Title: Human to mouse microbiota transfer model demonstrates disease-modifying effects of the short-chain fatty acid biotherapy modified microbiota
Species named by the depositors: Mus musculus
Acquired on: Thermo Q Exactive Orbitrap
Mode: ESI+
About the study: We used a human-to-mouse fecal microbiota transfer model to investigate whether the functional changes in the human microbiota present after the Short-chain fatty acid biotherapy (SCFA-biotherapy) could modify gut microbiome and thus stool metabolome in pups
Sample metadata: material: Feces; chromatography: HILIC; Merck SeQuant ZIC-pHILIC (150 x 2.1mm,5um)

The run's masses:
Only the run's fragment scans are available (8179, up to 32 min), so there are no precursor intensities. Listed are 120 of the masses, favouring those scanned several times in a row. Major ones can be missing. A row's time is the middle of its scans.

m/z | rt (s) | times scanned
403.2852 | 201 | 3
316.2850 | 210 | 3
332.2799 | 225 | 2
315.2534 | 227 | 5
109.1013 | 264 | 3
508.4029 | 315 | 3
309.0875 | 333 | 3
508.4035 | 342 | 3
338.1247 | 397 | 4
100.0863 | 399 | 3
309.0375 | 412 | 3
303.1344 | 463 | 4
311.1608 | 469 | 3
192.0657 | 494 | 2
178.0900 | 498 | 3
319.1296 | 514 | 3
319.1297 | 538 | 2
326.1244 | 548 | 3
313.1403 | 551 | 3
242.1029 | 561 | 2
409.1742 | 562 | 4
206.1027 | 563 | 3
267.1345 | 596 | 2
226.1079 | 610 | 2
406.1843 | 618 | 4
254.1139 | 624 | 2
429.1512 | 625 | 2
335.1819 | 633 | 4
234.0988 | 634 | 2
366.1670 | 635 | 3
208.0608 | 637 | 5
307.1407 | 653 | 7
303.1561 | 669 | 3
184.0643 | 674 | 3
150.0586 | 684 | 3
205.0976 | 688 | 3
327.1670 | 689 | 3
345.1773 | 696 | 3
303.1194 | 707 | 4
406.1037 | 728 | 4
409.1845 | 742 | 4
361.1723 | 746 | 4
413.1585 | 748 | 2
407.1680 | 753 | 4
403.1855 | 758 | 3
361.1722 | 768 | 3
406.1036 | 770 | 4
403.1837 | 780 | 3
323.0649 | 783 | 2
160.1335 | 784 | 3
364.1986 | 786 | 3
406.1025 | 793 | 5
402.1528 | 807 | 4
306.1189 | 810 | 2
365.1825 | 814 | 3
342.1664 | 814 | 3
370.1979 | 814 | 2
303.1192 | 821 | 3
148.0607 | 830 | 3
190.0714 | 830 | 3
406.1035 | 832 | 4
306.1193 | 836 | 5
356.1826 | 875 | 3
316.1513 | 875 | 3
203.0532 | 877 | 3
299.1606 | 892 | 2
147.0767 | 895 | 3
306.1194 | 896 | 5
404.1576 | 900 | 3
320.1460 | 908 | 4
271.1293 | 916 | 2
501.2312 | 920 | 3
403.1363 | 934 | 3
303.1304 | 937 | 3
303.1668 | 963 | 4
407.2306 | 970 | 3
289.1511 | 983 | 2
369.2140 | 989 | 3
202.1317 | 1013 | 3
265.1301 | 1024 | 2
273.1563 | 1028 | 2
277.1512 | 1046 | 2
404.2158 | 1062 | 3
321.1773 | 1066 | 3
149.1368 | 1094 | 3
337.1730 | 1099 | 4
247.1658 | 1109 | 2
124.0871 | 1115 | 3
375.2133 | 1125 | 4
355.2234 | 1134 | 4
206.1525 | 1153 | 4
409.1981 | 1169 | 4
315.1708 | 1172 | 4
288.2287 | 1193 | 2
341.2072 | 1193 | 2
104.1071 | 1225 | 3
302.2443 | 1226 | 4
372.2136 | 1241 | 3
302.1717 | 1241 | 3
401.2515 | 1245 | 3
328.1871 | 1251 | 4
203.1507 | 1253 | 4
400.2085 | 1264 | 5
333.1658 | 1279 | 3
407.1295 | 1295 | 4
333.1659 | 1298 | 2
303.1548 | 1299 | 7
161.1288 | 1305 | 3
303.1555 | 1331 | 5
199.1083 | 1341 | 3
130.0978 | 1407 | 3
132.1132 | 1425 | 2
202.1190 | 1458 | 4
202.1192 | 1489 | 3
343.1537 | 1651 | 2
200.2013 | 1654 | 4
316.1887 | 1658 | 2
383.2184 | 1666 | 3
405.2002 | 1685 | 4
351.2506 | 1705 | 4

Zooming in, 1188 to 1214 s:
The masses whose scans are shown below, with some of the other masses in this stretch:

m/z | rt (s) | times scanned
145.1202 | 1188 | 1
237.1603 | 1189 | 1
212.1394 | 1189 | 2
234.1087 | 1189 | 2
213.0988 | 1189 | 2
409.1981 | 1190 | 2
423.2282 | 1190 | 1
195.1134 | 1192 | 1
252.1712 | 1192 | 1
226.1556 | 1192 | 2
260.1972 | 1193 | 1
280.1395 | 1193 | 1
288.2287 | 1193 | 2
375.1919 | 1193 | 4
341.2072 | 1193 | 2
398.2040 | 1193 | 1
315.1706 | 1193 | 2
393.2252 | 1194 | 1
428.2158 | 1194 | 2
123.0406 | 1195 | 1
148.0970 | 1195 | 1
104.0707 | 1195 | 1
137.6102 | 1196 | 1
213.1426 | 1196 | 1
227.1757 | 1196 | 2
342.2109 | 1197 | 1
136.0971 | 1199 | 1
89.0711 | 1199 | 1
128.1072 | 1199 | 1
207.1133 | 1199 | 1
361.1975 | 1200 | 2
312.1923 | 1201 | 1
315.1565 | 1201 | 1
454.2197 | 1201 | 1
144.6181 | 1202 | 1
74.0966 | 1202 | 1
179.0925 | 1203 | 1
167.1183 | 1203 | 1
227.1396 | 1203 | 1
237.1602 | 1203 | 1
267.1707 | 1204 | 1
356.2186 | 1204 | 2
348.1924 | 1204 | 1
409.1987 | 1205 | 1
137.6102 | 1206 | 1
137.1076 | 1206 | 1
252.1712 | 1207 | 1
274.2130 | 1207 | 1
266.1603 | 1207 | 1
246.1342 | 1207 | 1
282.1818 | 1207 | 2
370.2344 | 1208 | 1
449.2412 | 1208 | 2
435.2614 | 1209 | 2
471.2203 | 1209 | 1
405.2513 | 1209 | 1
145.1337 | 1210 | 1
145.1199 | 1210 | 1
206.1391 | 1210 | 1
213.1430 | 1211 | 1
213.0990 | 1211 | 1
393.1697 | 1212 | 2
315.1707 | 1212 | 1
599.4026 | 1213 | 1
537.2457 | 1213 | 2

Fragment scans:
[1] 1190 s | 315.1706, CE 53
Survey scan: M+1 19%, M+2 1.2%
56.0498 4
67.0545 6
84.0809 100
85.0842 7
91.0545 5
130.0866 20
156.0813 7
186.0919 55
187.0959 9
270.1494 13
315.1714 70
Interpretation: Ion formula C18H23N2O3+; adduct and structure open.
Peaks:
m/z 56.0498 C3H6N+
m/z 67.0545 C5H7+
m/z 84.0809 C5H10N+
m/z 91.0545 C7H7+
m/z 130.0866 C6H12NO2+
m/z 156.0813 C11H10N+
m/z 186.0919 C12H12NO+
m/z 270.1494 C17H20NO2+ loss of CH3NO
m/z 315.1714 C18H23N2O3+ (precursor)

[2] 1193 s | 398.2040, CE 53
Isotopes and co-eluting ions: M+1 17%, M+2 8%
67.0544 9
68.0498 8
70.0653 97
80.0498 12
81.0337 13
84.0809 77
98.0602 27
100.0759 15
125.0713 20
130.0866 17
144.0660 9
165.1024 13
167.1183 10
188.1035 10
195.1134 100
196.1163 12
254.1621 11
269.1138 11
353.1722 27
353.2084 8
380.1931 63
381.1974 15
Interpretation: Precursor loses H2O to 380.1931. Ranked ion formulas (unconfirmed): C17H28N5O6+ 0.85. If right, neutral C17H27N5O6, [M+H]+. If C17H28N5O6+: fragment formulas: 380.1931 C17H26N5O5+, 269.1138 C12H17N2O5+, 254.1621 C11H20N5O2+, 195.1134 C10H15N2O2+, 188.1035 C7H14N3O3+, 167.1183 C9H15N2O+, 165.1024 C9H13N2O+, 144.0660 C6H10NO3+, 130.0866 C6H12NO2+, 125.0713 C6H9N2O+, 100.0759 C5H10NO+, 98.0602 C5H8NO+, 84.0809 C5H10N+, 81.0337 C5H5O+, 80.0498 C5H6N+, 70.0653 C4H8N+, 68.0498 C4H6N+, 67.0544 C5H7+.

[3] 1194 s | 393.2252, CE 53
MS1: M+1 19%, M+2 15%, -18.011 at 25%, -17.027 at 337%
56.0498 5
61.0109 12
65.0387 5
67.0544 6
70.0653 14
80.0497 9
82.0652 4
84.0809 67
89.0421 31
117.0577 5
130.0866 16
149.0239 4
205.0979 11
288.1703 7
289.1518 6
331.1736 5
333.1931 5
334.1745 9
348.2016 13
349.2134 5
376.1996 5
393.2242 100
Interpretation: Low-mass fragments fit 130.0866 C6H12NO2+, 84.0809 C5H10N+, 82.0652 C5H8N+, 80.0497 C5H6N+, 70.0653 C4H8N+, 67.0544 C5H7+, 65.0387 C5H5+, 56.0498 C3H6N+. Commonly read as 84.0809 (lysine or pipecolate immonium), 70.0653 (proline immonium), though other structures fit. Ranked ion formulas (unconfirmed): C18H37N2O3S2+ 0.13.

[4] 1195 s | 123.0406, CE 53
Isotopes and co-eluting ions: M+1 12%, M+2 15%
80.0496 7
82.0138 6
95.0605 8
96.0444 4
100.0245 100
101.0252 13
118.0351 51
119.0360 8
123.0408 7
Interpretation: Likely magnesium adduct ion: MgC4H7N2O+.

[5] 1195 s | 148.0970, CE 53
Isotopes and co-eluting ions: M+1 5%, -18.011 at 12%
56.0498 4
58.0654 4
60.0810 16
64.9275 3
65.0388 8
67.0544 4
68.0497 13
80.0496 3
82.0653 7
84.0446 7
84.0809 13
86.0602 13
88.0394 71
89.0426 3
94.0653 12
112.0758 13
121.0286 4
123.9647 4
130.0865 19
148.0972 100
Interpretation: Ion formula C6H14NO3+; adduct and structure open.
Peaks:
m/z 56.0498 C3H6N+ loss of C3H8O3
m/z 58.0654 C3H8N+ loss of C3H6O3
m/z 60.0810 C3H10N+ loss of C3H4O3
m/z 65.0388 C5H5+
m/z 67.0544 C5H7+
m/z 68.0497 C4H6N+
m/z 80.0496 C5H6N+
m/z 82.0653 C5H8N+
m/z 84.0446 C4H6NO+
m/z 84.0809 C5H10N+ loss of CH2O2 + H2O
m/z 86.0602 C4H8NO+ loss of C2H6O2
m/z 88.0394 C3H6NO2+ loss of C3H8O
m/z 94.0653 C6H8N+ loss of 3 H2O
m/z 112.0758 C6H10NO+ loss of 2 H2O
m/z 130.0865 C6H12NO2+ loss of H2O
m/z 148.0972 C6H14NO3+ (precursor)

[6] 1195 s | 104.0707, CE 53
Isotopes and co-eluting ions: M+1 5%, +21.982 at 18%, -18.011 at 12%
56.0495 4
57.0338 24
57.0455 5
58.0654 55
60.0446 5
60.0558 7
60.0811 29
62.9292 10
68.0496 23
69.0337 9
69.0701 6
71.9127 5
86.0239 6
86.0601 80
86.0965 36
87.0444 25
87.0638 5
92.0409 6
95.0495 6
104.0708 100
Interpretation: C4H10NO2+; most likely C4H9NO2 as [M+H]+. No structure assigned.
Peaks:
m/z 56.0495 C3H6N+ loss of CH4O2
m/z 57.0338 C3H5O+ loss of CH5NO
m/z 58.0654 C3H8N+ loss of CH2O2
m/z 60.0446 C2H6NO+ loss of C2H4O
m/z 60.0811 C3H10N+ loss of CO2
m/z 68.0496 C4H6N+ loss of 2 H2O
m/z 69.0337 C4H5O+ loss of H2O + NH3
m/z 86.0601 C4H8NO+ loss of H2O
m/z 87.0444 C4H7O2+ loss of NH3
m/z 104.0708 C4H10NO2+ (precursor)

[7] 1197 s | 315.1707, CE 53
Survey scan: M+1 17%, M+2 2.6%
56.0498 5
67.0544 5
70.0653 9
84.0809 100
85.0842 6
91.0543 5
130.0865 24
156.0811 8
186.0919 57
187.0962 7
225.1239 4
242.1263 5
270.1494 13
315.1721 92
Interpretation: Ion formula C18H23N2O3+; adduct and structure open.
Peaks:
m/z 56.0498 C3H6N+
m/z 67.0544 C5H7+
m/z 70.0653 C4H8N+
m/z 84.0809 C5H10N+
m/z 91.0543 C7H7+
m/z 130.0865 C6H12NO2+
m/z 156.0811 C11H10N+
m/z 186.0919 C12H12NO+
m/z 225.1239 C11H17N2O3+ loss of C7H6
m/z 270.1494 C17H20NO2+ loss of CH3NO
m/z 315.1721 C18H23N2O3+ (precursor)

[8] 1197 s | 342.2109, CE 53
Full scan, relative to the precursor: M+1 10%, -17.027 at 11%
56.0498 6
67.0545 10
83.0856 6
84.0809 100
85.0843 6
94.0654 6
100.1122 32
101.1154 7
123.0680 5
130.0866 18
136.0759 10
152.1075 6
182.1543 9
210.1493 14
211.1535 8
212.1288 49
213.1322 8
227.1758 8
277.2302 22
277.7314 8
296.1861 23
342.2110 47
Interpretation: Low-mass fragments fit 152.1075 C9H14NO+, 136.0759 C8H10NO+, 130.0866 C6H12NO2+, 100.1122 C6H14N+, 94.0654 C6H8N+, 84.0809 C5H10N+, 83.0856 C6H11+, 67.0545 C5H7+, 56.0498 C3H6N+. Commonly read as 84.0809 (lysine or pipecolate immonium), though other structures fit. Ranked ion formulas (unconfirmed): C18H32NO3S+ 0.13.

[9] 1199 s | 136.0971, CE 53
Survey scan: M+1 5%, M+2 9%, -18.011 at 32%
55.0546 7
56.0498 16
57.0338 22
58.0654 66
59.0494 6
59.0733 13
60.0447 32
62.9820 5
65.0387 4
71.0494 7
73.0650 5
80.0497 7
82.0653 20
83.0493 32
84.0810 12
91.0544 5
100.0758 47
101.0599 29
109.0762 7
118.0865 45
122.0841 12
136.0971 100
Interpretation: C5H14NO3+; most likely C5H13NO3 as [M+H]+. No structure assigned.
Peaks:
m/z 55.0546 C4H7+
m/z 56.0498 C3H6N+
m/z 57.0338 C3H5O+
m/z 58.0654 C3H8N+ loss of C2H6O3
m/z 59.0494 C3H7O+ loss of C2H7NO2
m/z 60.0447 C2H6NO+ loss of C3H8O2
m/z 65.0387 C5H5+
m/z 71.0494 C4H7O+
m/z 73.0650 C4H9O+ loss of CH5NO2
m/z 82.0653 C5H8N+ loss of 3 H2O
m/z 83.0493 C5H7O+ loss of 2 H2O + NH3
m/z 100.0758 C5H10NO+ loss of 2 H2O
m/z 101.0599 C5H9O2+ loss of H2O + NH3
m/z 118.0865 C5H12NO2+ loss of H2O
m/z 136.0971 C5H14NO3+ (precursor)

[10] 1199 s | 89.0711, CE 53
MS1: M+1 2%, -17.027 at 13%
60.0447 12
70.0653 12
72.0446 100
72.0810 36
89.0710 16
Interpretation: C3H9N2O+; most likely C3H8N2O as [M+H]+. No structure assigned.
Peaks:
m/z 60.0447 C2H6NO+ loss of CH3N
m/z 72.0446 C3H6NO+ loss of NH3
m/z 89.0710 C3H9N2O+ (precursor)
Ranked candidates for C3H8N2O [M+H]+:
beta-alaninamide, NCCC(N)=O 0.19
none of these 0.81

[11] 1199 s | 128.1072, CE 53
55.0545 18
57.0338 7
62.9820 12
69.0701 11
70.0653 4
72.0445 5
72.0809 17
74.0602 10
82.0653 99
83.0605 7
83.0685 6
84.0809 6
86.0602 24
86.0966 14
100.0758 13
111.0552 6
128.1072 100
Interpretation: Ion formula C7H14NO+; adduct and structure open.
Peaks:
m/z 55.0545 C4H7+ loss of C3H7NO
m/z 57.0338 C3H5O+ loss of C4H9N
m/z 69.0701 C5H9+ loss of C2H5NO
m/z 70.0653 C4H8N+ loss of C3H6O
m/z 72.0445 C3H6NO+ loss of C4H8
m/z 72.0809 C4H10N+ loss of C3H4O
m/z 74.0602 C3H8NO+ loss of C4H6
m/z 82.0653 C5H8N+ loss of C2H6O
m/z 84.0809 C5H10N+ loss of C2H4O
m/z 86.0602 C4H8NO+ loss of C3H6
m/z 86.0966 C5H12N+ loss of C2H2O
m/z 100.0758 C5H10NO+ loss of C2H4
m/z 128.1072 C7H14NO+ (precursor)

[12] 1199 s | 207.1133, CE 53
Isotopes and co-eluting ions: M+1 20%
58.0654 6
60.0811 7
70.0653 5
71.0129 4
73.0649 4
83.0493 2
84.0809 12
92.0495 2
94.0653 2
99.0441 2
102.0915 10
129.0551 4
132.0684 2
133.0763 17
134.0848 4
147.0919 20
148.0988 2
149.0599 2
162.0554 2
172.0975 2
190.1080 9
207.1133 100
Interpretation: Best ion formula, uncertain: C11H15N2O2+.
Peaks:
m/z 58.0654 C3H8N+
m/z 60.0811 C3H10N+
m/z 70.0653 C4H8N+
m/z 71.0129 C3H3O2+
m/z 73.0649 C4H9O+
m/z 83.0493 C5H7O+
m/z 84.0809 C5H10N+
m/z 92.0495 C6H6N+
m/z 94.0653 C6H8N+
m/z 99.0441 C5H7O2+
m/z 102.0915 C5H12NO+
m/z 133.0763 C8H9N2+ loss of C3H6O2
m/z 134.0848 C8H10N2+•
m/z 147.0919 C9H11N2+ loss of C2H4O2
m/z 149.0599 C9H9O2+ loss of C2H6N2
m/z 162.0554 C9H8NO2+ loss of C2H7N
m/z 207.1133 C11H15N2O2+ (precursor)

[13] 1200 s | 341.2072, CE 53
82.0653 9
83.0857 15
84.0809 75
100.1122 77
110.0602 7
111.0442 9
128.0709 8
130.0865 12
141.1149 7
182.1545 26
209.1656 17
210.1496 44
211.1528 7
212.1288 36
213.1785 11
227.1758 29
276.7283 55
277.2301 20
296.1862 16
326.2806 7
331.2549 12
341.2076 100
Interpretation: Best ion formula, uncertain: C17H29N2O5+. The spectrum may be mixed.
Peaks:
m/z 82.0653 C5H8N+
m/z 83.0857 C6H11+
m/z 84.0809 C5H10N+
m/z 100.1122 C6H14N+
m/z 110.0602 C6H8NO+
m/z 111.0442 C6H7O2+
m/z 128.0709 C6H10NO2+
m/z 130.0865 C6H12NO2+
m/z 182.1545 C11H20NO+
m/z 209.1656 C12H21N2O+
m/z 210.1496 C12H20NO2+
m/z 212.1288 C11H18NO3+
m/z 227.1758 C12H23N2O2+
m/z 296.1862 C16H26NO4+ loss of CH3NO
m/z 341.2076 C17H29N2O5+ (precursor)

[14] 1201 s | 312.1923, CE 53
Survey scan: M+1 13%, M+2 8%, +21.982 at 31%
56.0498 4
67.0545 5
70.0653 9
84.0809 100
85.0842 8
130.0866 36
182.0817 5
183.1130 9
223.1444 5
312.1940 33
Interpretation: Best ion formula, uncertain: C15H26N3O4+.
Peaks:
m/z 56.0498 C3H6N+
m/z 67.0545 C5H7+
m/z 70.0653 C4H8N+
m/z 84.0809 C5H10N+
m/z 130.0866 C6H12NO2+
m/z 182.0817 C9H12NO3+
m/z 183.1130 C9H15N2O2+
m/z 223.1444 C12H19N2O2+ loss of C3H7NO2
m/z 312.1940 C15H26N3O4+ (precursor)

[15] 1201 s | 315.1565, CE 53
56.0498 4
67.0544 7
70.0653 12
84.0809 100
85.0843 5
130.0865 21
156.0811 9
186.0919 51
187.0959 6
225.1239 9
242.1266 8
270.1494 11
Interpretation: Low-mass fragments fit 156.0811 C11H10N+, 130.0865 C6H12NO2+, 84.0809 C5H10N+, 70.0653 C4H8N+, 67.0544 C5H7+. Commonly read as 84.0809 (lysine or pipecolate immonium), though other structures fit. Ranked ion formulas (unconfirmed): C14H23N2O6+ 0.11. The spectrum may be mixed.

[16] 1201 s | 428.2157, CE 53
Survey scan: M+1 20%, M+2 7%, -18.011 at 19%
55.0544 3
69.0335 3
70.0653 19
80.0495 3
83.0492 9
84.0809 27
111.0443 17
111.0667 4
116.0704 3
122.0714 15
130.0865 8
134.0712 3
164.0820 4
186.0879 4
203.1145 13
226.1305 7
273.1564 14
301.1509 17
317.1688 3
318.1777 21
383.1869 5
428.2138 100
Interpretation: Low-mass fragments fit 134.0712 C7H8N3+, 130.0865 C6H12NO2+, 122.0714 C6H8N3+, 116.0704 C5H10NO2+, 111.0667 C4H7N4+, 111.0443 C6H7O2+, 84.0809 C5H10N+, 83.0492 C5H7O+, 80.0495 C5H6N+, 70.0653 C4H8N+, 69.0335 C4H5O+, 55.0544 C4H7+. Commonly read as 84.0809 (lysine or pipecolate immonium), 70.0653 (proline immonium), though other structures fit. Ranked ion formulas (unconfirmed): C18H30N5O7+ 0.10.

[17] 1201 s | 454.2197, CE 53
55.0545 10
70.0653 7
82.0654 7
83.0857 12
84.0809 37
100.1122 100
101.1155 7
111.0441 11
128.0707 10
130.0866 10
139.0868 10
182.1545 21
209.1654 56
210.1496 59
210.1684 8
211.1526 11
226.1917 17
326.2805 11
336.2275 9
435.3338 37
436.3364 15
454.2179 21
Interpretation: Low-mass fragments fit 139.0868 C7H11N2O+, 130.0866 C6H12NO2+, 128.0707 C6H10NO2+, 111.0441 C6H7O2+, 100.1122 C6H14N+, 84.0809 C5H10N+, 83.0857 C6H11+, 82.0654 C5H8N+, 70.0653 C4H8N+, 55.0545 C4H7+. Commonly read as 84.0809 (lysine or pipecolate immonium), though other structures fit. Ranked ion formulas (unconfirmed): C21H32N3O8+ 0.15. The spectrum may be mixed.

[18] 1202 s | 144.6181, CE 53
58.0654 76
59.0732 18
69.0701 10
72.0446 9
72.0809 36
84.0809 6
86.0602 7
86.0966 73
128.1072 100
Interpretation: Unknown. The spectrum may be mixed.

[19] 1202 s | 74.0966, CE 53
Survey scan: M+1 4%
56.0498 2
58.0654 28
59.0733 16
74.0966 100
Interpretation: Ion formula C4H12N+; adduct and structure open. Class: Organonitrogen compounds.
Peaks:
m/z 58.0654 C3H8N+ loss of CH4
m/z 74.0966 C4H12N+ (precursor)

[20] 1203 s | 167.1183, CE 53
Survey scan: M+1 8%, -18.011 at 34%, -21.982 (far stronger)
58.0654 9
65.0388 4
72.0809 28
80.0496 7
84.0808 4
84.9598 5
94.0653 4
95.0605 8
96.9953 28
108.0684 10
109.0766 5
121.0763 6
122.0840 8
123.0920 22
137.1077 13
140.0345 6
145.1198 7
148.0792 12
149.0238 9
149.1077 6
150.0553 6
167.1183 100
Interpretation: Ion formula C9H15N2O+; adduct and structure open.
Peaks:
m/z 58.0654 C3H8N+
m/z 65.0388 C5H5+
m/z 72.0809 C4H10N+ loss of C5H5NO
m/z 80.0496 C5H6N+ loss of C4H9NO
m/z 84.0808 C5H10N+ loss of C4H5NO
m/z 94.0653 C6H8N+ loss of C3H7NO
m/z 95.0605 C5H7N2+ loss of C4H8O
m/z 108.0684 C6H8N2+•
m/z 109.0766 C6H9N2+ loss of C3H6O
m/z 121.0763 C7H9N2+ loss of C2H6O
m/z 122.0840 C7H10N2+•
m/z 123.0920 C7H11N2+ loss of C2H4O
m/z 137.1077 C8H13N2+ loss of CH2O
m/z 149.1077 C9H13N2+ loss of H2O
m/z 167.1183 C9H15N2O+ (precursor)

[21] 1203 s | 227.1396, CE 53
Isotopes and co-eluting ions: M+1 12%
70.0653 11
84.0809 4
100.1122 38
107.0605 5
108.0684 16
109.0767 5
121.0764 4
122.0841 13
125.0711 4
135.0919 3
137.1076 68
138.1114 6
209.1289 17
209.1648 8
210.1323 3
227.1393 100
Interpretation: C11H19N2O3+; most likely C11H18N2O3 as [M+H]+. No structure assigned.
Peaks:
m/z 70.0653 C4H8N+
m/z 84.0809 C5H10N+
m/z 100.1122 C6H14N+
m/z 107.0605 C6H7N2+
m/z 108.0684 C6H8N2+•
m/z 109.0767 C6H9N2+
m/z 121.0764 C7H9N2+
m/z 122.0841 C7H10N2+•
m/z 125.0711 C6H9N2O+
m/z 135.0919 C8H11N2+ loss of C3H8O3
m/z 137.1076 C8H13N2+ loss of C3H6O3
m/z 209.1289 C11H17N2O2+ loss of H2O
m/z 227.1393 C11H19N2O3+ (precursor)

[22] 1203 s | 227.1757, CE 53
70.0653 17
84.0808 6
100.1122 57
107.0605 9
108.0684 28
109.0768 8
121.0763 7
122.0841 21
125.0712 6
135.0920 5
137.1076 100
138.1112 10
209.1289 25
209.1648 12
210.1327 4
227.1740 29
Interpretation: Ion formula C12H23N2O2+; adduct and structure open.
Peaks:
m/z 70.0653 C4H8N+
m/z 84.0808 C5H10N+
m/z 100.1122 C6H14N+
m/z 107.0605 C6H7N2+
m/z 108.0684 C6H8N2+•
m/z 109.0768 C6H9N2+
m/z 121.0763 C7H9N2+
m/z 122.0841 C7H10N2+•
m/z 125.0712 C6H9N2O+
m/z 137.1076 C8H13N2+ loss of C4H10O2
m/z 209.1648 C12H21N2O+ loss of H2O
m/z 227.1740 C12H23N2O2+ (precursor)
Ranked candidates for C12H22N2O2 [M+H]+:
1,8-diazacyclotetradecane-2,7-dione, O=C1CCCCC(=O)NCCCCCCN1 0.22
none of these 0.78

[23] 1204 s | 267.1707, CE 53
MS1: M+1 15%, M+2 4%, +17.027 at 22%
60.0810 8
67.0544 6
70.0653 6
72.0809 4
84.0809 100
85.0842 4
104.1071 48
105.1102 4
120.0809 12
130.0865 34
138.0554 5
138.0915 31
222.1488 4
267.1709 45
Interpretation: C14H23N2O3+; most likely C14H22N2O3 as [M+H]+. No structure assigned. Class: Carboxylic acids and derivatives.
Peaks:
m/z 60.0810 C3H10N+
m/z 67.0544 C5H7+
m/z 70.0653 C4H8N+
m/z 72.0809 C4H10N+
m/z 84.0809 C5H10N+
m/z 104.1071 C5H14NO+
m/z 120.0809 C8H10N+
m/z 130.0865 C6H12NO2+
m/z 138.0554 C7H8NO2+
m/z 138.0915 C8H12NO+
m/z 222.1488 C13H20NO2+ loss of CH3NO
m/z 267.1709 C14H23N2O3+ (precursor)

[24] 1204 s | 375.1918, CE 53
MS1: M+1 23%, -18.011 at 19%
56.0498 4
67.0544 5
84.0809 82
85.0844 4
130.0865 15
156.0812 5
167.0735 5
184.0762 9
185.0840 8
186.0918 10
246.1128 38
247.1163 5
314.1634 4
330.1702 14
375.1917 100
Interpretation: Best ion formula, uncertain: C20H27N2O5+.
Peaks:
m/z 56.0498 C3H6N+
m/z 67.0544 C5H7+
m/z 84.0809 C5H10N+
m/z 130.0865 C6H12NO2+
m/z 156.0812 C11H10N+
m/z 184.0762 C12H10NO+
m/z 186.0918 C12H12NO+
m/z 246.1128 C14H16NO3+
m/z 330.1702 C19H24NO4+ loss of CH3NO
m/z 375.1917 C20H27N2O5+ (precursor)

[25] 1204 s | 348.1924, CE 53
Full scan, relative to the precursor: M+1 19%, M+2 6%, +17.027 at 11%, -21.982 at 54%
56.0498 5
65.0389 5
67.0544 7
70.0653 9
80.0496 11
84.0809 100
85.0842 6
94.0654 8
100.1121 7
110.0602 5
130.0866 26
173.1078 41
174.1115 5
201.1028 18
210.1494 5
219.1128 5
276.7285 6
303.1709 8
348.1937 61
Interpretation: Low-mass fragments fit 173.1078 C11H13N2+, 130.0866 C6H12NO2+, 110.0602 C6H8NO+, 100.1121 C6H14N+, 94.0654 C6H8N+, 84.0809 C5H10N+, 80.0496 C5H6N+, 70.0653 C4H8N+, 67.0544 C5H7+. Commonly read as 84.0809 (lysine or pipecolate immonium), though other structures fit.

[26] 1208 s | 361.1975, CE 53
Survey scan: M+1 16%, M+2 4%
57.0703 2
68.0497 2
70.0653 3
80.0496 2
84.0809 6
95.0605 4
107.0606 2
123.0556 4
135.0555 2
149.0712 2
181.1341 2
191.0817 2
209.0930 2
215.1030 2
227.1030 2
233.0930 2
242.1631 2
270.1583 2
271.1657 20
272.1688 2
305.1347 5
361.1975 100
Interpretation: Precursor loses C4H8 to 305.1347. Ranked ion formulas (unconfirmed): C16H29N2O7+ 0.61. If right, neutral C16H28N2O7, [M+H]+. If C16H29N2O7+: assigned product ions: 305.1347 C12H21N2O7+, 271.1657 C13H23N2O4+, 227.1030 C10H15N2O4+, 215.1030 C9H15N2O4+, 191.0817 C10H11N2O2+, 181.1341 C10H17N2O+, 149.0712 C8H9N2O+, 135.0555 C7H7N2O+, 123.0556 C6H7N2O+, 107.0606 C6H7N2+, 95.0605 C5H7N2+, 84.0809 C5H10N+, 80.0496 C5H6N+, 70.0653 C4H8N+, 68.0497 C4H6N+, 57.0703 C4H9+.

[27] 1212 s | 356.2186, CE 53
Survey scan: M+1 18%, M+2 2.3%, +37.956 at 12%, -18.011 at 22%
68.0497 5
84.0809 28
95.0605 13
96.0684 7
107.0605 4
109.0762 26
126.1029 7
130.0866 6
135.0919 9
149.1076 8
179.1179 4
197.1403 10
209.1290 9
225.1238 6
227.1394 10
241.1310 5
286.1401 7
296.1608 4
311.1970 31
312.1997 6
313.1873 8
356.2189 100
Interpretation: Best ion formula, uncertain: C17H30N3O5+. Class: Carboxylic acids and derivatives.
Peaks:
m/z 68.0497 C4H6N+
m/z 84.0809 C5H10N+
m/z 95.0605 C5H7N2+
m/z 107.0605 C6H7N2+
m/z 109.0762 C6H9N2+
m/z 126.1029 C6H12N3+
m/z 130.0866 C6H12NO2+
m/z 135.0919 C8H11N2+
m/z 149.1076 C9H13N2+
m/z 179.1179 C10H15N2O+
m/z 209.1290 C11H17N2O2+
m/z 225.1238 C11H17N2O3+
m/z 227.1394 C11H19N2O3+
m/z 241.1310 C12H19NO4+•
m/z 286.1401 C12H20N3O5+ loss of C5H10
m/z 296.1608 C14H22N3O4+ loss of C3H8O
m/z 311.1970 C16H27N2O4+ loss of CH3NO
m/z 356.2189 C17H30N3O5+ (precursor)

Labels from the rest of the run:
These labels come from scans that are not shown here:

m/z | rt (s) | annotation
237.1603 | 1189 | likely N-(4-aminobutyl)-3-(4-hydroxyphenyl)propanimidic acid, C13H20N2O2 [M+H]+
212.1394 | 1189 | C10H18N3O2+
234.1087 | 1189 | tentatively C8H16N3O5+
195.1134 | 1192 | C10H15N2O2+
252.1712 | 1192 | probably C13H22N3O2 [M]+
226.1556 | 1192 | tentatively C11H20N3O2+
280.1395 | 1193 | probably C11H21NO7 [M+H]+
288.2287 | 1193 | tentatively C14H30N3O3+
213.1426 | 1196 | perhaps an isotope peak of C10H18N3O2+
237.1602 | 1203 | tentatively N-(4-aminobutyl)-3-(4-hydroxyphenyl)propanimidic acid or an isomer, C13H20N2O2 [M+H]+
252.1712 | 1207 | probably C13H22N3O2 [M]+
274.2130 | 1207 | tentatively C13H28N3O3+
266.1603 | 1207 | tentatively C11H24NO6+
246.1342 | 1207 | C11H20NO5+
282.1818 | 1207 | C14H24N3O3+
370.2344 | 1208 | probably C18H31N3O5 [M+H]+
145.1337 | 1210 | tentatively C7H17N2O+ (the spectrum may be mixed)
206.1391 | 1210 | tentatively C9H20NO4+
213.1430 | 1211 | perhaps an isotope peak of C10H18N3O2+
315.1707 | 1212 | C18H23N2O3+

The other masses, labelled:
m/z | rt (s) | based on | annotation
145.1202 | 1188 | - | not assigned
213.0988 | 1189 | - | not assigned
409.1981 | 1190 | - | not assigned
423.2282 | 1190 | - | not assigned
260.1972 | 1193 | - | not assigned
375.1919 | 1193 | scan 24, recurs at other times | tentatively C20H27N2O5+ (perhaps background, or a peak's tail)
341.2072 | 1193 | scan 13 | tentatively C17H29N2O5+ (the spectrum may be mixed)
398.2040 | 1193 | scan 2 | not assigned
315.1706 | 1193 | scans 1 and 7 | C18H23N2O3+
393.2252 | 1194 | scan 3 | not assigned
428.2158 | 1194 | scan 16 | not assigned
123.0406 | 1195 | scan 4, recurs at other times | probably a magnesium adduct ion (perhaps background, or a peak's tail)
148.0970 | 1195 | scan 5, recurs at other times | C6H14NO3+ (perhaps background, or a peak's tail)
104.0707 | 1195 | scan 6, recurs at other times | probably C4H9NO2 [M+H]+ (perhaps background, or a peak's tail)
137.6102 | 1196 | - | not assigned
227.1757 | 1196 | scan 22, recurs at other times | C12H23N2O2+ (perhaps background, or a peak's tail)
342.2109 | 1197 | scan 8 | not assigned
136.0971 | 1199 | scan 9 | probably C5H13NO3 [M+H]+
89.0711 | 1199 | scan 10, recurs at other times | probably C3H8N2O [M+H]+ (perhaps background, or a peak's tail)
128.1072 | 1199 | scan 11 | C7H14NO+
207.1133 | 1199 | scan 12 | tentatively C11H15N2O2+
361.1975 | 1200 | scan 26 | not assigned
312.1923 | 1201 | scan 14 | tentatively C15H26N3O4+
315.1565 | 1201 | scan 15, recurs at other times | not assigned (perhaps background, or a peak's tail)
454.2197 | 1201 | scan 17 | not assigned
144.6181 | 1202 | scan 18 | not assigned
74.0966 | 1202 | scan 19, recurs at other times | C4H12N+ (perhaps background, or a peak's tail)
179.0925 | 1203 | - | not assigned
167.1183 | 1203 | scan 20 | C9H15N2O+
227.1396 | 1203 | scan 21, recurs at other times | probably C11H18N2O3 [M+H]+ (perhaps background, or a peak's tail)
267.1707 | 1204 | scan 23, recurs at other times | probably C14H22N2O3 [M+H]+ (perhaps background, or a peak's tail)
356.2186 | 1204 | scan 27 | tentatively C17H30N3O5+
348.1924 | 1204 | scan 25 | not assigned
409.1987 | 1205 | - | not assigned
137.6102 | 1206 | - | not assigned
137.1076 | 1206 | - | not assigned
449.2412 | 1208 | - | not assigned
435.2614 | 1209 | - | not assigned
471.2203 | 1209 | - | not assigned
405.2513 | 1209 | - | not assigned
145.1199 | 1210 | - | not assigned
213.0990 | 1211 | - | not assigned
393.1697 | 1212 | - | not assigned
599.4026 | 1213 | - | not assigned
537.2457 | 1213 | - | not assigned